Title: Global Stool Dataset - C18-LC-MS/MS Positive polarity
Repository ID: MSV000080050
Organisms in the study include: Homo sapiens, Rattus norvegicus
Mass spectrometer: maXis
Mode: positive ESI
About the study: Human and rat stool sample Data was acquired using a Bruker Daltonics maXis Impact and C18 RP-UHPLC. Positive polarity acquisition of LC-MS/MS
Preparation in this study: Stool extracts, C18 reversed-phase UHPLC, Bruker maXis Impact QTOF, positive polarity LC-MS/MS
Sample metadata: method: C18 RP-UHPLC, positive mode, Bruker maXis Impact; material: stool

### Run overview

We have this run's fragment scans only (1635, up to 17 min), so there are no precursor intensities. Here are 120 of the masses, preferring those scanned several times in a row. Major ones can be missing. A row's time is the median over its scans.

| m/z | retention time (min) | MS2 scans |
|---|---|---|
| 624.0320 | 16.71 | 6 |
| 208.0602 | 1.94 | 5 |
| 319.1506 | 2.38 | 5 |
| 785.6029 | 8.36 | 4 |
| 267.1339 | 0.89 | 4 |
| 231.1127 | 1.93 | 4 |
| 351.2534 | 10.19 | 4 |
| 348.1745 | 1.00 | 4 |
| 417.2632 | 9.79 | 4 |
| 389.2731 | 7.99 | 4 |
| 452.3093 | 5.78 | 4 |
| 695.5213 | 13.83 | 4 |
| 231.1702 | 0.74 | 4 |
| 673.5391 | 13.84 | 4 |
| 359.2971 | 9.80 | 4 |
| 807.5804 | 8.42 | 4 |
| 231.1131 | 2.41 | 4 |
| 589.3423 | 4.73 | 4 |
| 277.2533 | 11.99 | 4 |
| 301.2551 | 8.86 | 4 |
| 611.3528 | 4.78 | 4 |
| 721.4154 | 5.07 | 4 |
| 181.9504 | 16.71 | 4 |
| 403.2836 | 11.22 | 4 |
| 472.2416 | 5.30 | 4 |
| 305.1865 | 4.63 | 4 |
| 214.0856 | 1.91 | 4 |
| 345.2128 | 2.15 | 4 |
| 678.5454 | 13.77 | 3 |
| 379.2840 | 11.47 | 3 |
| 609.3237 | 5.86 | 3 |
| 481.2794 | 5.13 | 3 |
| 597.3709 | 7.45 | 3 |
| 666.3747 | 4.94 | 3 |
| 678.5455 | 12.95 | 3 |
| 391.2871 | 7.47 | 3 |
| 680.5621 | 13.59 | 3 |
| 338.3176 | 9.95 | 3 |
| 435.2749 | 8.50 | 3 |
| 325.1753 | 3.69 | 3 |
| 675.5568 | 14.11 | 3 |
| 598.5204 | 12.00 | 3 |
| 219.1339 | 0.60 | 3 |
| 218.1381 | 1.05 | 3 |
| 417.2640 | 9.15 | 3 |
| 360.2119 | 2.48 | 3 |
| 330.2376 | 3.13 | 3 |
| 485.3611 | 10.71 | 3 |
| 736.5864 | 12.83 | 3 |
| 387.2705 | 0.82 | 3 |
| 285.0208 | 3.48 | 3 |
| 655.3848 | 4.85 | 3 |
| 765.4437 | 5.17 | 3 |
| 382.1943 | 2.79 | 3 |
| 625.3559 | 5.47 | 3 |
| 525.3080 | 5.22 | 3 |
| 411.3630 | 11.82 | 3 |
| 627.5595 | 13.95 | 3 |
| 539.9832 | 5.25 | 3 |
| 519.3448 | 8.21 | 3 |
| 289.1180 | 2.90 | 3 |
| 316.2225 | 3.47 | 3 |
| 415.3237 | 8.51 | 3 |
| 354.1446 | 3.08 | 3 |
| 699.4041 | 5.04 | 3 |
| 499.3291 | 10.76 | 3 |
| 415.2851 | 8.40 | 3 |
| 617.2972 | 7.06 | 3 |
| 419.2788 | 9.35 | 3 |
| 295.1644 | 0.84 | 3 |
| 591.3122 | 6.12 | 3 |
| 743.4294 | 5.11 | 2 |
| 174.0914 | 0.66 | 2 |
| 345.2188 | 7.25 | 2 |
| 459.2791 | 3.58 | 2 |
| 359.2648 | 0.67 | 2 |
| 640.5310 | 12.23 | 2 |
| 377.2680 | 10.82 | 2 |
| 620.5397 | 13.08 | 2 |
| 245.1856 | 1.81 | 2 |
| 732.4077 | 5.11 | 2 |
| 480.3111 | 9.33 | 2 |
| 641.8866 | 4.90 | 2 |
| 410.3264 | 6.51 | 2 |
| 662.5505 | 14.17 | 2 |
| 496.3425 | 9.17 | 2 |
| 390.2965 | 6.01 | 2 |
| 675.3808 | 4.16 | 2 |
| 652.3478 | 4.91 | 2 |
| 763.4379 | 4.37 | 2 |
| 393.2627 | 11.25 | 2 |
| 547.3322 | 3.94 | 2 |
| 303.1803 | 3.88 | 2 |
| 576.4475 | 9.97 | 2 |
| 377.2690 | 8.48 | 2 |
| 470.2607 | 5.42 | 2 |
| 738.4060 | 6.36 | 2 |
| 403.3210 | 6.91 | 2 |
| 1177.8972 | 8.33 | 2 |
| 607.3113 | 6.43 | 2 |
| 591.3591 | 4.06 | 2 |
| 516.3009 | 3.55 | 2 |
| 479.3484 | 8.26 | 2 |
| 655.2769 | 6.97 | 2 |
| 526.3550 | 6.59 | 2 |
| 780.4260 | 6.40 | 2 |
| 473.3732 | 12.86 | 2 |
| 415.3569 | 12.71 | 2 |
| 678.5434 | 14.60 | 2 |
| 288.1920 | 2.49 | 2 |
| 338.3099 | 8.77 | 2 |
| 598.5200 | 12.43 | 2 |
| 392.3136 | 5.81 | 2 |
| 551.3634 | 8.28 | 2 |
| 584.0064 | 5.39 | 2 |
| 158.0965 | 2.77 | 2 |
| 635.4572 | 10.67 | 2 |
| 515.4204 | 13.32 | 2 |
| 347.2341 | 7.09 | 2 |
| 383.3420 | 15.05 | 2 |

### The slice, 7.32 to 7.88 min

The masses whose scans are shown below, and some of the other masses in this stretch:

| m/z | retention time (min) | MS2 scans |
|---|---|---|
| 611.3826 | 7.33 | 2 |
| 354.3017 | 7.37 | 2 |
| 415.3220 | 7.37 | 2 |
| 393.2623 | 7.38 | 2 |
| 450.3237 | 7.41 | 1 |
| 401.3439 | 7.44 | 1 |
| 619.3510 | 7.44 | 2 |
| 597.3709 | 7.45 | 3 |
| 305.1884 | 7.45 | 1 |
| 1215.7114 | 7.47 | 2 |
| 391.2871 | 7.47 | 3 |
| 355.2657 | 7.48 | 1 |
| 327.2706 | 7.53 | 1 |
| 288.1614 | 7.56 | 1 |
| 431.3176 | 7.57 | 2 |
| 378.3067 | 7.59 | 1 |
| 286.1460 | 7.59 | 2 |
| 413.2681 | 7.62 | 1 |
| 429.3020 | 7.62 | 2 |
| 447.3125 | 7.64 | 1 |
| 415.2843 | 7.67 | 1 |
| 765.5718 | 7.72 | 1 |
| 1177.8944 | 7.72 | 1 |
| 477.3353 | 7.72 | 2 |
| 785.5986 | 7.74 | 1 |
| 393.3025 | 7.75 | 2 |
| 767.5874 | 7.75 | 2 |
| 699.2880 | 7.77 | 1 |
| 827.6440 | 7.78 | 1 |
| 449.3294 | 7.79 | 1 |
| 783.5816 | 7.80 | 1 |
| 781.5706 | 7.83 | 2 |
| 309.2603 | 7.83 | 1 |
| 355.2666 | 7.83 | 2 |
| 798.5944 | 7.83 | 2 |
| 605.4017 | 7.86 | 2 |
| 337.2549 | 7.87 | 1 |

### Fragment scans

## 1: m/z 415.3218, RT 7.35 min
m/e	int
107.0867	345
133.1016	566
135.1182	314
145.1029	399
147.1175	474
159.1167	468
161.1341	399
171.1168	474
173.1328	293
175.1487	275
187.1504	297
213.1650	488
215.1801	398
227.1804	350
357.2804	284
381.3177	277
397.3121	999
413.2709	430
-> Composition C27H43O3+; not identified further. Estimated probability 0.99. Class: Steroids and steroid derivatives.
Assigned peaks:
107.0867 = C8H11+
133.1016 = C10H13+
135.1182 = C10H15+
145.1029 = C11H13+
147.1175 = C11H15+
159.1167 = C12H15+
161.1341 = C12H17+
171.1168 = C13H15+
173.1328 = C13H17+
175.1487 = C13H19+
187.1504 = C14H19+
213.1650 = C16H21+
215.1801 = C16H23+
227.1804 = C17H23+
357.2804 = C24H37O2+ (C3H6O lost)
397.3121 = C27H41O2+ (H2O lost)

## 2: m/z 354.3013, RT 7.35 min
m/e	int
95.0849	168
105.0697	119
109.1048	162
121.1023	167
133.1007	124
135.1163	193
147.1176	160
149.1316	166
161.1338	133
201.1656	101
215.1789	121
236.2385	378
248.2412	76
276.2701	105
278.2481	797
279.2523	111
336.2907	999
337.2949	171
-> Composition C21H40NO3+; not identified further. Estimated probability 0.98.
Assigned peaks:
95.0849 = C7H11+
105.0697 = C8H9+
121.1023 = C9H13+
133.1007 = C10H13+
135.1163 = C10H15+
147.1176 = C11H15+
149.1316 = C11H17+
161.1338 = C12H17+
236.2385 = C16H30N+
248.2412 = C17H30N+
276.2701 = C19H34N+ (C2H6O3 lost)
278.2481 = C18H32NO+ (C3H8O2 lost)
336.2907 = C21H38NO2+ (H2O lost)

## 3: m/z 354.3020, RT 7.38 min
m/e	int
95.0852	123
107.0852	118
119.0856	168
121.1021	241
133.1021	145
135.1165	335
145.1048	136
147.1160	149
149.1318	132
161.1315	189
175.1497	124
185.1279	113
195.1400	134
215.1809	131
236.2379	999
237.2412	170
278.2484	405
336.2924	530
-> Composition C21H40NO3+; not identified further. Estimated probability 0.99.
Assigned peaks:
95.0852 = C7H11+
107.0852 = C8H11+
119.0856 = C9H11+
121.1021 = C9H13+
133.1021 = C10H13+
135.1165 = C10H15+
147.1160 = C11H15+
149.1318 = C11H17+
161.1315 = C12H17+
175.1497 = C13H19+
195.1400 = C12H19O2+
236.2379 = C16H30N+
278.2484 = C18H32NO+ (C3H8O2 lost)
336.2924 = C21H38NO2+ (H2O lost)

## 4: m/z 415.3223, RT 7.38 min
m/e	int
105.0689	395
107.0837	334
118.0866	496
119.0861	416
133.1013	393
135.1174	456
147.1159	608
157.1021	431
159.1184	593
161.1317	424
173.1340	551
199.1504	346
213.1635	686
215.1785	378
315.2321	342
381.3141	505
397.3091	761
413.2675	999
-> C27H43O3+; most likely C27H46O5 as [M+H-2H2O]+. No structure assigned. Estimated probability 0.70. Class: Steroids and steroid derivatives.
Assigned peaks:
105.0689 = C8H9+
119.0861 = C9H11+
133.1013 = C10H13+
135.1174 = C10H15+
147.1159 = C11H15+
157.1021 = C12H13+
159.1184 = C12H15+
161.1317 = C12H17+
173.1340 = C13H17+
199.1504 = C15H19+
213.1635 = C16H21+
215.1785 = C16H23+
315.2321 = C21H31O2+
397.3091 = C27H41O2+ (H2O lost)
Ranked candidates:
CC(CCC(=O)OCCCO)C1CCC2C3CCC4CC(O)CCC4(C)C3CC(O)C12C as [M+H-2H2O]+ 0.33
C=CCOC(=O)CCC(C)C1CCC2C3CCC4CC(O)CCC4(C)C3CC(O)C12C as [M+H-H2O]+ 0.10
CC(CCC(=O)OCCCO)C1CCC2C3C(O)CC4CC(O)CCC4(C)C3CCC12C as [M+H-2H2O]+ 0.09
COCCOC(=O)CCC(C)C1CCC2C3CCC4CC(O)CCC4(C)C3CC(O)C12C as [M+H-2H2O]+ 0.09
CC(CCC(=O)OCCCO)C1CCC2C3C(O)CC4CCCCC4(C)C3CC(O)C12C as [M+H-2H2O]+ 0.03
other 0.36

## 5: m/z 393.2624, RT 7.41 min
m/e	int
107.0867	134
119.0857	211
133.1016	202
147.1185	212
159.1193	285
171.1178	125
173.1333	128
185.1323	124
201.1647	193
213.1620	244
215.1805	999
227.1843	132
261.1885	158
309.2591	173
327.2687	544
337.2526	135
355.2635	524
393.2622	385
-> Tentative composition C21H38NaO5+. Estimated probability 0.50.
Assigned peaks:
107.0867 = C8H11+
119.0857 = C9H11+
133.1016 = C10H13+
147.1185 = C11H15+
159.1193 = C12H15+
171.1178 = C13H15+
173.1333 = C13H17+
201.1647 = C15H21+
215.1805 = C16H23+
393.2622 = precursor

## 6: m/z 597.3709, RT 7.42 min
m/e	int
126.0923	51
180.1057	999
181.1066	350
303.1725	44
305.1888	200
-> Composition C33H49N4O6+; not identified further.

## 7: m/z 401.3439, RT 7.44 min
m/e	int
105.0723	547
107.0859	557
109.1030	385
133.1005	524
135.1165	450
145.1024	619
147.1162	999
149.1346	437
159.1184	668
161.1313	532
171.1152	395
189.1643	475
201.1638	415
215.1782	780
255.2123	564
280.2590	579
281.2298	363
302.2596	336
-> Composition C27H45O2+; not identified further. Estimated probability 0.99. Class: Steroids and steroid derivatives.
Assigned peaks:
107.0859 = C8H11+
109.1030 = C8H13+
133.1005 = C10H13+
135.1165 = C10H15+
145.1024 = C11H13+
147.1162 = C11H15+
149.1346 = C11H17+
159.1184 = C12H15+
189.1643 = C14H21+
201.1638 = C15H21+
215.1782 = C16H23+
255.2123 = C19H27+
Ranked candidates for C27H44O2 [M+H]+:
cholesta-5,24Z-dien-3beta,27-diol, CC(=CCCC(C)C1CCC2C3CC=C4CC(O)CCC4(C)C3CCC12C)CO 0.04
25-epoxycholesterol, CC(CCC1OC1(C)C)C1CCC2C3CC=C4CC(O)CCC4(C)C3CCC12C 0.04
24-oxocholesterol (LMST01010133), CC(C)C(=O)CCC(C)C1CCC2C3CC=C4CC(O)CCC4(C)C3CCC12C 0.04
other 0.88

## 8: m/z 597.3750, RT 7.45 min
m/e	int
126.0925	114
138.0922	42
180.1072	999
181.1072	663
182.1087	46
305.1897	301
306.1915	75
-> Composition C33H49N4O6+; not identified further. Estimated probability 0.97. Class: Tetrapyrroles and derivatives.
Assigned peaks:
126.0925 = C7H12NO+
138.0922 = C8H12NO+

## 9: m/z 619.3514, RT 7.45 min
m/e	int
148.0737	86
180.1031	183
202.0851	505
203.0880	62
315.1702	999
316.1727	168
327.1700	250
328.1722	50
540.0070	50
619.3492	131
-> [M+Na]+ of C33H48N4O6, probably Stercobilinogen, CCC1C(=O)NC(Cc2[nH]c(Cc3[nH]c(CC4NC(=O)C(C)C4CC)c(C)c3CCC(=O)O)c(CCC(=O)O)c2C)C1C. Estimated probability 0.75.
Assigned peaks:
180.1031 = C10H14NO2+
619.3492 = precursor
Ranked candidates for C33H48N4O6 [M+Na]+:
Stercobilinogen, CCC1C(=O)NC(Cc2[nH]c(Cc3[nH]c(CC4NC(=O)C(C)C4CC)c(C)c3CCC(=O)O)c(CCC(=O)O)c2C)C1C 0.75
other 0.25

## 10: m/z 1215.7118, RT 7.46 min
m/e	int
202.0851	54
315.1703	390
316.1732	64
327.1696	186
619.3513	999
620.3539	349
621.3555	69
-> Appears at about the same time as scan 9, and the two masses fit one molecule, C33H48N4O6, as [M+Na]+ there and [2M+Na]+ here. The ion is then C66H96N8NaO12+.

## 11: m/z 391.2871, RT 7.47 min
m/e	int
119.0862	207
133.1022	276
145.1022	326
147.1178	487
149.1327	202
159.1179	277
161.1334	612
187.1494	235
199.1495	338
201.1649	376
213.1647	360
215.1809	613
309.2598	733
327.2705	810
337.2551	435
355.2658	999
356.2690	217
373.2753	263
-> [M+H]+ of 12-Ketolithocholic acid (C24H38O4); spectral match. C1C(=O)C2(C)C(C(C)CCC(=O)O)CCC2C2CCC3CC(O)CCC3(C)C12. Compound class: Lipids and lipid-like molecules > Steroids and steroid derivatives.
Assigned peaks:
119.0862 = C9H11+
133.1022 = C10H13+
145.1022 = C11H13+
147.1178 = C11H15+
149.1327 = C11H17+
159.1179 = C12H15+
161.1334 = C12H17+
187.1494 = C14H19+
199.1495 = C15H19+
201.1649 = C15H21+
213.1647 = C16H21+
215.1809 = C16H23+
309.2598 = C23H33+
327.2705 = C23H35O+ (CH2O2 + H2O lost)
337.2551 = C24H33O+ (3 H2O lost)
355.2658 = C24H35O2+ (2 H2O lost)
373.2753 = C24H37O3+ (H2O lost)

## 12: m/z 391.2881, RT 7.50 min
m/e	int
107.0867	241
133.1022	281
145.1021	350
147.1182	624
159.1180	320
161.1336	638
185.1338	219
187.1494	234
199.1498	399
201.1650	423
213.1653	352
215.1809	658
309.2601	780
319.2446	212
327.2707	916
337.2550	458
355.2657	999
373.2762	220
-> 12-Ketolithocholic acid, C24H38O4, [M+H]+, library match (level 2). SMILES CC(CCC(=O)O)C1CCC2C3CCC4CC(O)CCC4(C)C3CC(=O)C12C. Compound class: Steroids and steroid derivatives.
Assigned peaks:
107.0867 = C8H11+
133.1022 = C10H13+
145.1021 = C11H13+
147.1182 = C11H15+
159.1180 = C12H15+
161.1336 = C12H17+
185.1338 = C14H17+
187.1494 = C14H19+
199.1498 = C15H19+
201.1650 = C15H21+
213.1653 = C16H21+
215.1809 = C16H23+
309.2601 = C23H33+
319.2446 = C24H31+
327.2707 = C23H35O+ (CH2O2 + H2O lost)
337.2550 = C24H33O+ (3 H2O lost)
355.2657 = C24H35O2+ (2 H2O lost)
373.2762 = C24H37O3+ (H2O lost)

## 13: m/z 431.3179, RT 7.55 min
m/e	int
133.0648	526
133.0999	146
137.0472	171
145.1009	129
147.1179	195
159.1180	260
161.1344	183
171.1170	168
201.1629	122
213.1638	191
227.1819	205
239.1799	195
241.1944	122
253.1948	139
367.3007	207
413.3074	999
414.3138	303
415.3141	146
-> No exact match. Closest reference: trihydroxycholestanoic acid, CC(CCCC(C)C1CCC2C3C(O)CC4CC(O)CCC4(C)C3CC(O)C12C)C(=O)O ([M+H-2H2O]+ 415.3207), shifted by +15.9949 (+O). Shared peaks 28, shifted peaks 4. That gives C27H43O4+. The formula is firmer than the structure.
Assigned peaks:
133.0999 = C10H13+
145.1009 = C11H13+
147.1179 = C11H15+
159.1180 = C12H15+
161.1344 = C12H17+
171.1170 = C13H15+
201.1629 = C15H21+
213.1638 = C16H21+
227.1819 = C17H23+
239.1799 = C18H23+
241.1944 = C18H25+
253.1948 = C19H25+
413.3074 = C27H41O3+ (H2O lost)

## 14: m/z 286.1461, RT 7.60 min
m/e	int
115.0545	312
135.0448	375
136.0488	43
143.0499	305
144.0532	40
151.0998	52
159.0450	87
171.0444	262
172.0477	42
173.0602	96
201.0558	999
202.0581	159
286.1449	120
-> [M+H]+ of Piperine (C17H19NO3); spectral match. O=C(C=CC=Cc1ccc2c(c1)OCO2)N1CCCCC1. (Alkaloids and derivatives).
Assigned peaks:
115.0545 = C9H7+
135.0448 = C8H7O2+
143.0499 = C10H7O+
159.0450 = C10H7O2+
171.0444 = C11H7O2+
173.0602 = C11H9O2+ (*C=CC=Cc1ccc2c(c1)OCO2)
201.0558 = C12H9O3+ (*C(=O)C=CC=Cc1ccc2c(c1)OCO2)
286.1449 = precursor

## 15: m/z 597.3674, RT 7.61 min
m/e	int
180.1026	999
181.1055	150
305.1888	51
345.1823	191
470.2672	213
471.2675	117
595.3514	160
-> Appears at about the same time as scan 9, and the two masses fit one molecule, C33H48N4O6, as [M+Na]+ there and [M+H]+ here. So this ion is probably C33H49N4O6+.
Assigned peaks:
180.1026 = C10H14NO2+
Ranked candidates for C33H48N4O6 [M+H]+:
Stercobilinogen, CCC1C(=O)NC(Cc2[nH]c(Cc3[nH]c(CC4NC(=O)C(C)C4CC)c(C)c3CCC(=O)O)c(CCC(=O)O)c2C)C1C 0.63
other 0.37

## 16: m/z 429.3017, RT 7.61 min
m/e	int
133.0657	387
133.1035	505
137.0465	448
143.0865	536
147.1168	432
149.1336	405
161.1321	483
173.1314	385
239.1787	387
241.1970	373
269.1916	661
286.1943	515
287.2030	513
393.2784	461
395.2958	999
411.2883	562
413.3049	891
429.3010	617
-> Tentative composition C27H41O4+. Estimated probability 0.67.
Assigned peaks:
133.0657 = C9H9O+
133.1035 = C10H13+
143.0865 = C11H11+
147.1168 = C11H15+
149.1336 = C11H17+
161.1321 = C12H17+
173.1314 = C13H17+
239.1787 = C18H23+
241.1970 = C18H25+
269.1916 = C19H25O+
287.2030 = C19H27O2+
393.2784 = C27H37O2+ (2 H2O lost)
411.2883 = C27H39O3+ (H2O lost)
429.3010 = precursor

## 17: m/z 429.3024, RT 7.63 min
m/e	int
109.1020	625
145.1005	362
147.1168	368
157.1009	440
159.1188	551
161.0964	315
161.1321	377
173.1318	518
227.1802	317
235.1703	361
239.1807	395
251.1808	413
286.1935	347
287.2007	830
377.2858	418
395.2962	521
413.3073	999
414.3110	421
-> Tentative composition C27H41O4+. Estimated probability 0.87.
Assigned peaks:
109.1020 = C8H13+
145.1005 = C11H13+
147.1168 = C11H15+
157.1009 = C12H13+
159.1188 = C12H15+
161.0964 = C11H13O+
161.1321 = C12H17+
173.1318 = C13H17+
227.1802 = C17H23+
235.1703 = C15H23O2+
239.1807 = C18H23+
251.1808 = C19H23+
287.2007 = C19H27O2+

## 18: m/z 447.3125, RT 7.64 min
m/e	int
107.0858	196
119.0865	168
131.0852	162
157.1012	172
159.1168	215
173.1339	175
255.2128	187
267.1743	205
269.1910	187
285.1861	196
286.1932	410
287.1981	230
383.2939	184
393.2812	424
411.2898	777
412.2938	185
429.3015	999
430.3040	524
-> Composition C27H43O5+; not identified further. Estimated probability 0.99. Class: Steroids and steroid derivatives.
Assigned peaks:
107.0858 = C8H11+
119.0865 = C9H11+
131.0852 = C10H11+
157.1012 = C12H13+
159.1168 = C12H15+
173.1339 = C13H17+
255.2128 = C19H27+
269.1910 = C19H25O+
285.1861 = C19H25O2+
383.2939 = C26H39O2+ (CH2O2 + H2O lost)
393.2812 = C27H37O2+ (3 H2O lost)
411.2898 = C27H39O3+ (2 H2O lost)
429.3015 = C27H41O4+ (H2O lost)

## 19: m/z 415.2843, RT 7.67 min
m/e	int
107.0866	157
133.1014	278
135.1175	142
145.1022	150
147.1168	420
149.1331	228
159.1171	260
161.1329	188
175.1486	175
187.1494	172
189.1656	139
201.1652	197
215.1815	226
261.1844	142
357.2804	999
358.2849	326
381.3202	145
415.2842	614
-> [M+Na]+ of C24H40O4. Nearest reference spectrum ChenoDeoxyCholic acid, CC(CCC(=O)O)C1CCC2C3C(O)CC4CC(O)CCC4(C)C3CCC12C; the fit is partial, so an isomer is as likely. The isomer CC(CCC(=O)O)C1CCC2C3CCC4C(O)C(O)CCC4(C)C3CCC12C fits about as well. Compound class: Lipids and lipid-like molecules / Steroids and steroid derivatives.
Assigned peaks:
107.0866 = C8H11+
133.1014 = C10H13+
135.1175 = C10H15+
145.1022 = C11H13+
149.1331 = C11H17+
159.1171 = C12H15+
161.1329 = C12H17+
175.1486 = C13H19+
187.1494 = C14H19+
189.1656 = C14H21+
201.1652 = C15H21+
215.1815 = C16H23+
415.2842 = precursor

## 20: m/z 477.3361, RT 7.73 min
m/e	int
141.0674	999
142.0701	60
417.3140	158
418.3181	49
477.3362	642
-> Tentative composition C27H45N2O5+. This scan alone may not settle the call. Estimated probability 0.80.
Assigned peaks:
141.0674 = C6H9N2O2+
417.3140 = C25H41N2O3+ (C2H4O2 lost)
477.3362 = precursor

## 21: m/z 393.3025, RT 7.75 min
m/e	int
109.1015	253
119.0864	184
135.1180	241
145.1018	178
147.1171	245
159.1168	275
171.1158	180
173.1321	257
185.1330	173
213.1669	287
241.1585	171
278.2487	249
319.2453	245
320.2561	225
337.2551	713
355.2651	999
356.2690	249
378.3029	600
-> Elutes with scan 19, and together they fit one molecule, C24H40O4, as [M+Na]+ there and [M+H]+ here. The ion is then C24H41O4+.
Assigned peaks:
109.1015 = C8H13+
119.0864 = C9H11+
135.1180 = C10H15+
145.1018 = C11H13+
147.1171 = C11H15+
159.1168 = C12H15+
171.1158 = C13H15+
173.1321 = C13H17+
185.1330 = C14H17+
213.1669 = C16H21+

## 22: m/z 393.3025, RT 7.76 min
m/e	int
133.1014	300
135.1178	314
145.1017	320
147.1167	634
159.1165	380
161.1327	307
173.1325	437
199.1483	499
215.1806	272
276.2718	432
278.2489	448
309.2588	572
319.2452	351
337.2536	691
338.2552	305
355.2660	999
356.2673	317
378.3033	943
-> Elutes with scan 19, and together they fit one molecule, C24H40O4, as [M+Na]+ there and [M+H]+ here. So this ion is probably C24H41O4+.
Assigned peaks:
133.1014 = C10H13+
135.1178 = C10H15+
145.1017 = C11H13+
147.1167 = C11H15+
159.1165 = C12H15+
161.1327 = C12H17+
173.1325 = C13H17+
199.1483 = C15H19+
215.1806 = C16H23+
309.2588 = C23H33+
Ranked candidates for C24H40O4 [M+H]+:
CC(CCC(=O)O)C1CCC2C3CCC4CC(O)CCC4(C)C3C(O)CC12C 0.06
Isodeoxycholic acid, CC(CCC(=O)O)C1CCC2C3C(O)CC4CCCCC4(C)C3CC(O)C12C 0.04
Hyodeoxycholic acid, CC(CCC(=O)O)C1CCC2C3CC(O)C4CC(O)CCC4(C)C3CCC12C 0.03
other 0.87

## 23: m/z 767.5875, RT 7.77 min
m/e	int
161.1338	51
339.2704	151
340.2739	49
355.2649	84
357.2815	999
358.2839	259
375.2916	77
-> C48H79O7+; most likely C48H78O7 as [M+H]+. No structure assigned. Estimated probability 0.90. Class: Steroids and steroid derivatives.
Assigned peaks:
161.1338 = C12H17+
339.2704 = C24H35O+
355.2649 = C24H35O2+
357.2815 = C24H37O2+
375.2916 = C24H39O3+
Ranked candidates for C48H78O7 [M+H]+:
CC(CCC(=O)OC1CCC2(C)C(C1)CC(O)C1C2CCC2(C)C(C(C)CCC(=O)O)CCC12)C1CCC2C3C(O)CC4CC(O)CCC4(C)C3CCC12C 0.12
CC(CCC(=O)OC1CCC2(C)C(CCC3C2CC(O)C2(C)C(C(C)CCC(=O)O)CCC32)C1)C1CCC2C3CCC4CC(O)CCC4(C)C3CC(O)C12C 0.08
CC(CCC(=O)O)C1CCC2C3C(O)CC4CC(OC(=O)CCC(C)C5CCC6C7CCC8CC(O)CCC8(C)C7CC(O)C56C)CCC4(C)C3CCC12C 0.03
CC(CCC(=O)OC1CCC2(C)C(C1)CC(O)C1C2CCC2(C)C(C(C)CCC(=O)O)CCC12)C1CCC2C3CC(O)C4CC(O)CCC4(C)C3CCC12C 0.03
CC(CCC(=O)OC1CC2CC(O)CCC2(C)C2CCC3(C)C(C(C)CCC(=O)O)CCC3C12)C1CCC2C3C(O)CC4CC(O)CCC4(C)C3CCC12C 0.03
other 0.71

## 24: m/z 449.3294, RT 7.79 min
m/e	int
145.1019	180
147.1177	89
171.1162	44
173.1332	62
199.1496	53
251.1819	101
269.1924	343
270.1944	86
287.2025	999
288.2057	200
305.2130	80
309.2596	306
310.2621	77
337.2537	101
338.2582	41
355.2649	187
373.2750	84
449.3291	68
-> C27H45O5+; most likely C27H44O5 as [M+H]+. No structure assigned. Estimated probability 0.76. Class: Steroids and steroid derivatives.
Assigned peaks:
145.1019 = C11H13+
147.1177 = C11H15+
171.1162 = C13H15+
173.1332 = C13H17+
199.1496 = C15H19+
287.2025 = C19H27O2+
305.2130 = C19H29O3+
337.2537 = C24H33O+
355.2649 = C24H35O2+
373.2750 = C24H37O3+ (C3H8O2 lost)
449.3291 = precursor
Ranked candidates for C27H44O5 [M+H]+:
Digitogenin, CC1CCC2(OC1)OC1C(O)C3C4CCC5CC(O)C(O)CC5(C)C4CCC3(C)C1C2C 0.08
Agigenin, CC1CCC2(OC1)OC1CC3C4CC(O)C5CC(O)C(O)CC5(C)C4CCC3(C)C1C2C 0.04
other 0.88

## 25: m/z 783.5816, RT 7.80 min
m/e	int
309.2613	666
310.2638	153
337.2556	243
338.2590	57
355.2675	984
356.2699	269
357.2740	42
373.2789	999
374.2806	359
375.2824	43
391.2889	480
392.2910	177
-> Tentative composition C48H79O8+. This scan alone may not settle the call. Estimated probability 0.77.
Assigned peaks:
309.2613 = C23H33+
337.2556 = C24H33O+
355.2675 = C24H35O2+
373.2789 = C24H37O3+
391.2889 = C24H39O4+

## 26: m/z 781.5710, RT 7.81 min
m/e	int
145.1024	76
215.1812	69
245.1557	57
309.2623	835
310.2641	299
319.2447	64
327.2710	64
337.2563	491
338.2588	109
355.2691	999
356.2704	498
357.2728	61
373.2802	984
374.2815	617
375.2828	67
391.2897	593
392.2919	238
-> Composition C48H77O8+; not identified further. Estimated probability 1.00. Class: Steroids and steroid derivatives.
Assigned peaks:
145.1024 = C11H13+
215.1812 = C16H23+
245.1557 = C16H21O2+
309.2623 = C23H33+
319.2447 = C24H31+
327.2710 = C23H35O+
391.2897 = C24H39O4+

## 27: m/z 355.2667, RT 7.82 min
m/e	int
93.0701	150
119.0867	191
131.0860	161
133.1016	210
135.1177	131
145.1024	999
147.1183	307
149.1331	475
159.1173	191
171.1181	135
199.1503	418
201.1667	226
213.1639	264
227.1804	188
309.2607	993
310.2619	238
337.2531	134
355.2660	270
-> Composition C24H35O2+; not identified further. Estimated probability 1.00. Class: Steroids and steroid derivatives.
Assigned peaks:
93.0701 = C7H9+
119.0867 = C9H11+
131.0860 = C10H11+
133.1016 = C10H13+
135.1177 = C10H15+
145.1024 = C11H13+
147.1183 = C11H15+
149.1331 = C11H17+
159.1173 = C12H15+
171.1181 = C13H15+
199.1503 = C15H19+
201.1667 = C15H21+
213.1639 = C16H21+
227.1804 = C17H23+
309.2607 = C23H33+ (CH2O2 lost)
337.2531 = C24H33O+ (H2O lost)
355.2660 = precursor

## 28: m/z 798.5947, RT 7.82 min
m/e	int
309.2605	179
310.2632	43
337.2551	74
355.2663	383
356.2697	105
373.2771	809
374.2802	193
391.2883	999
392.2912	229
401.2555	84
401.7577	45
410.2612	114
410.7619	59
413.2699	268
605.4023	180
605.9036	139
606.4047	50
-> Tentative composition C48H80NO8+. Another ion of the same compound would help confirm this. Estimated probability 0.70.
Assigned peaks:
309.2605 = C23H33+
337.2551 = C24H33O+
355.2663 = C24H35O2+
373.2771 = C24H37O3+
391.2883 = C24H39O4+
401.2555 = C21H37O7+
413.2699 = C26H37O4+
605.4023 = C35H57O8+

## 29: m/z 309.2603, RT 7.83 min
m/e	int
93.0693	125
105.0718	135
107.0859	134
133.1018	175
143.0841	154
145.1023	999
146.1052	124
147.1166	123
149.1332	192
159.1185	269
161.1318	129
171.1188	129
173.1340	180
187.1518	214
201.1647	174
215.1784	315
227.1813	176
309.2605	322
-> Tentative composition C23H33+. May be an in-source fragment. Estimated probability 0.88.
Assigned peaks:
93.0693 = C7H9+
105.0718 = C8H9+
107.0859 = C8H11+
133.1018 = C10H13+
145.1023 = C11H13+
147.1166 = C11H15+
149.1332 = C11H17+
159.1185 = C12H15+
161.1318 = C12H17+
171.1188 = C13H15+
173.1340 = C13H17+
201.1647 = C15H21+
215.1784 = C16H23+ (C7H10 lost)
227.1813 = C17H23+ (C6H10 lost)
309.2605 = precursor

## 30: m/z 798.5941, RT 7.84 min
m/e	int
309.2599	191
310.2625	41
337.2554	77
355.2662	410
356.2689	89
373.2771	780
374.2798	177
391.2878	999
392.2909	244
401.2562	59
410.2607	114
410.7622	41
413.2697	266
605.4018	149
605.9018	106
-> Tentative composition C48H80NO8+. Another ion of the same compound would help confirm this. Estimated probability 0.62.
Assigned peaks:
309.2599 = C23H33+
337.2554 = C24H33O+
355.2662 = C24H35O2+
373.2771 = C24H37O3+
391.2878 = C24H39O4+
401.2562 = C21H37O7+
413.2697 = C26H37O4+
605.4018 = C35H57O8+

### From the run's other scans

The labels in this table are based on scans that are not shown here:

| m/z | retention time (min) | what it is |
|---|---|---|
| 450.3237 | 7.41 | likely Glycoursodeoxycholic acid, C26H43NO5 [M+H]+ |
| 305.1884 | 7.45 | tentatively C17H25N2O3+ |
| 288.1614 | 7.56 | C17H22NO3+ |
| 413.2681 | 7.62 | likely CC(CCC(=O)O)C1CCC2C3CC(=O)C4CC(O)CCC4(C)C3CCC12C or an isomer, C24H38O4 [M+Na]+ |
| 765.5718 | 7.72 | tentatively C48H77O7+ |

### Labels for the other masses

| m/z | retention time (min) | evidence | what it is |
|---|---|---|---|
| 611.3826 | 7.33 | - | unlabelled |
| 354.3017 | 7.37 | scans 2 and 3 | C21H40NO3+ |
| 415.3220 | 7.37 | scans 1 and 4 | probably C27H46O5 [M+H-2H2O]+ |
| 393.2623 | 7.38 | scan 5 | tentatively C21H38NaO5+ |
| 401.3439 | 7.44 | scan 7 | C27H45O2+ |
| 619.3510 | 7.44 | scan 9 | likely Stercobilinogen, C33H48N4O6 [M+Na]+ |
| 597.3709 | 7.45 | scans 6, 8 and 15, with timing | probably [M+H]+ of the molecule that gives 619.3510 (likely Stercobilinogen) |
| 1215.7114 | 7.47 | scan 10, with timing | probably [2M+Na]+ of the molecule that gives 619.3510 (likely Stercobilinogen) |
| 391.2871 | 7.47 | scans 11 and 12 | putatively 12-Ketolithocholic acid, C24H38O4 [M+H]+ |
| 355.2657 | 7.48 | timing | probably [M+H-2H2O]+ of the molecule that gives 391.2871 (putatively 12-Ketolithocholic acid) |
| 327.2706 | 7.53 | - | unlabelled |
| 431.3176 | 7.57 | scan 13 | C27H43O4+ |
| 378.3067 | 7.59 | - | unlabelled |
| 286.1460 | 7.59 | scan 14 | putatively Piperine, C17H19NO3 [M+H]+ |
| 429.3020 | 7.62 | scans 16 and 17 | tentatively C27H41O4+ |
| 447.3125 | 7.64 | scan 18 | C27H43O5+ |
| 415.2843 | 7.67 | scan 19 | tentatively ChenoDeoxyCholic acid or an isomer, C24H40O4 [M+Na]+ |
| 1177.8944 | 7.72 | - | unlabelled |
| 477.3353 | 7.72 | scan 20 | tentatively C27H45N2O5+ |
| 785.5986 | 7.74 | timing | probably [2M+H]+ of the molecule that gives 415.2843 (tentatively ChenoDeoxyCholic acid or an isomer) |
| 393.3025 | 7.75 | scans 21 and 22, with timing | probably [M+H]+ of the molecule that gives 415.2843 (tentatively ChenoDeoxyCholic acid or an isomer) |
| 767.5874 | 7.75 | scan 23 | probably C48H78O7 [M+H]+ |
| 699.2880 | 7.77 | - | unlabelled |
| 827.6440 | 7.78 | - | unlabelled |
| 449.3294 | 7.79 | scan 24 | probably C27H44O5 [M+H]+ |
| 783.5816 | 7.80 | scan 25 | tentatively C48H79O8+ |
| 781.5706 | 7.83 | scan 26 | C48H77O8+ |
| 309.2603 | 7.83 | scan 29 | tentatively C23H33+ |
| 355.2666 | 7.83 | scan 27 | C24H35O2+ |
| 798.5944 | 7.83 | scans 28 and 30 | tentatively C48H80NO8+ |
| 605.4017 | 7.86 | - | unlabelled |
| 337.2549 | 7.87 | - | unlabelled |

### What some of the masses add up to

- At 7.44 min, 3 masses probably come from one molecule, likely Stercobilinogen (C33H48N4O6): 619.3510 [M+Na]+, 597.3709 [M+H]+ and 1215.7114 [2M+Na]+.
- At 7.47 min, 2 masses probably come from one molecule, putatively 12-Ketolithocholic acid (C24H38O4): 391.2871 [M+H]+ and 355.2657 [M+H-2H2O]+.
- At 7.67 min, 3 masses probably come from one molecule, tentatively ChenoDeoxyCholic acid or an isomer (C24H40O4): 415.2843 [M+Na]+, 393.3025 [M+H]+ and 785.5986 [2M+H]+.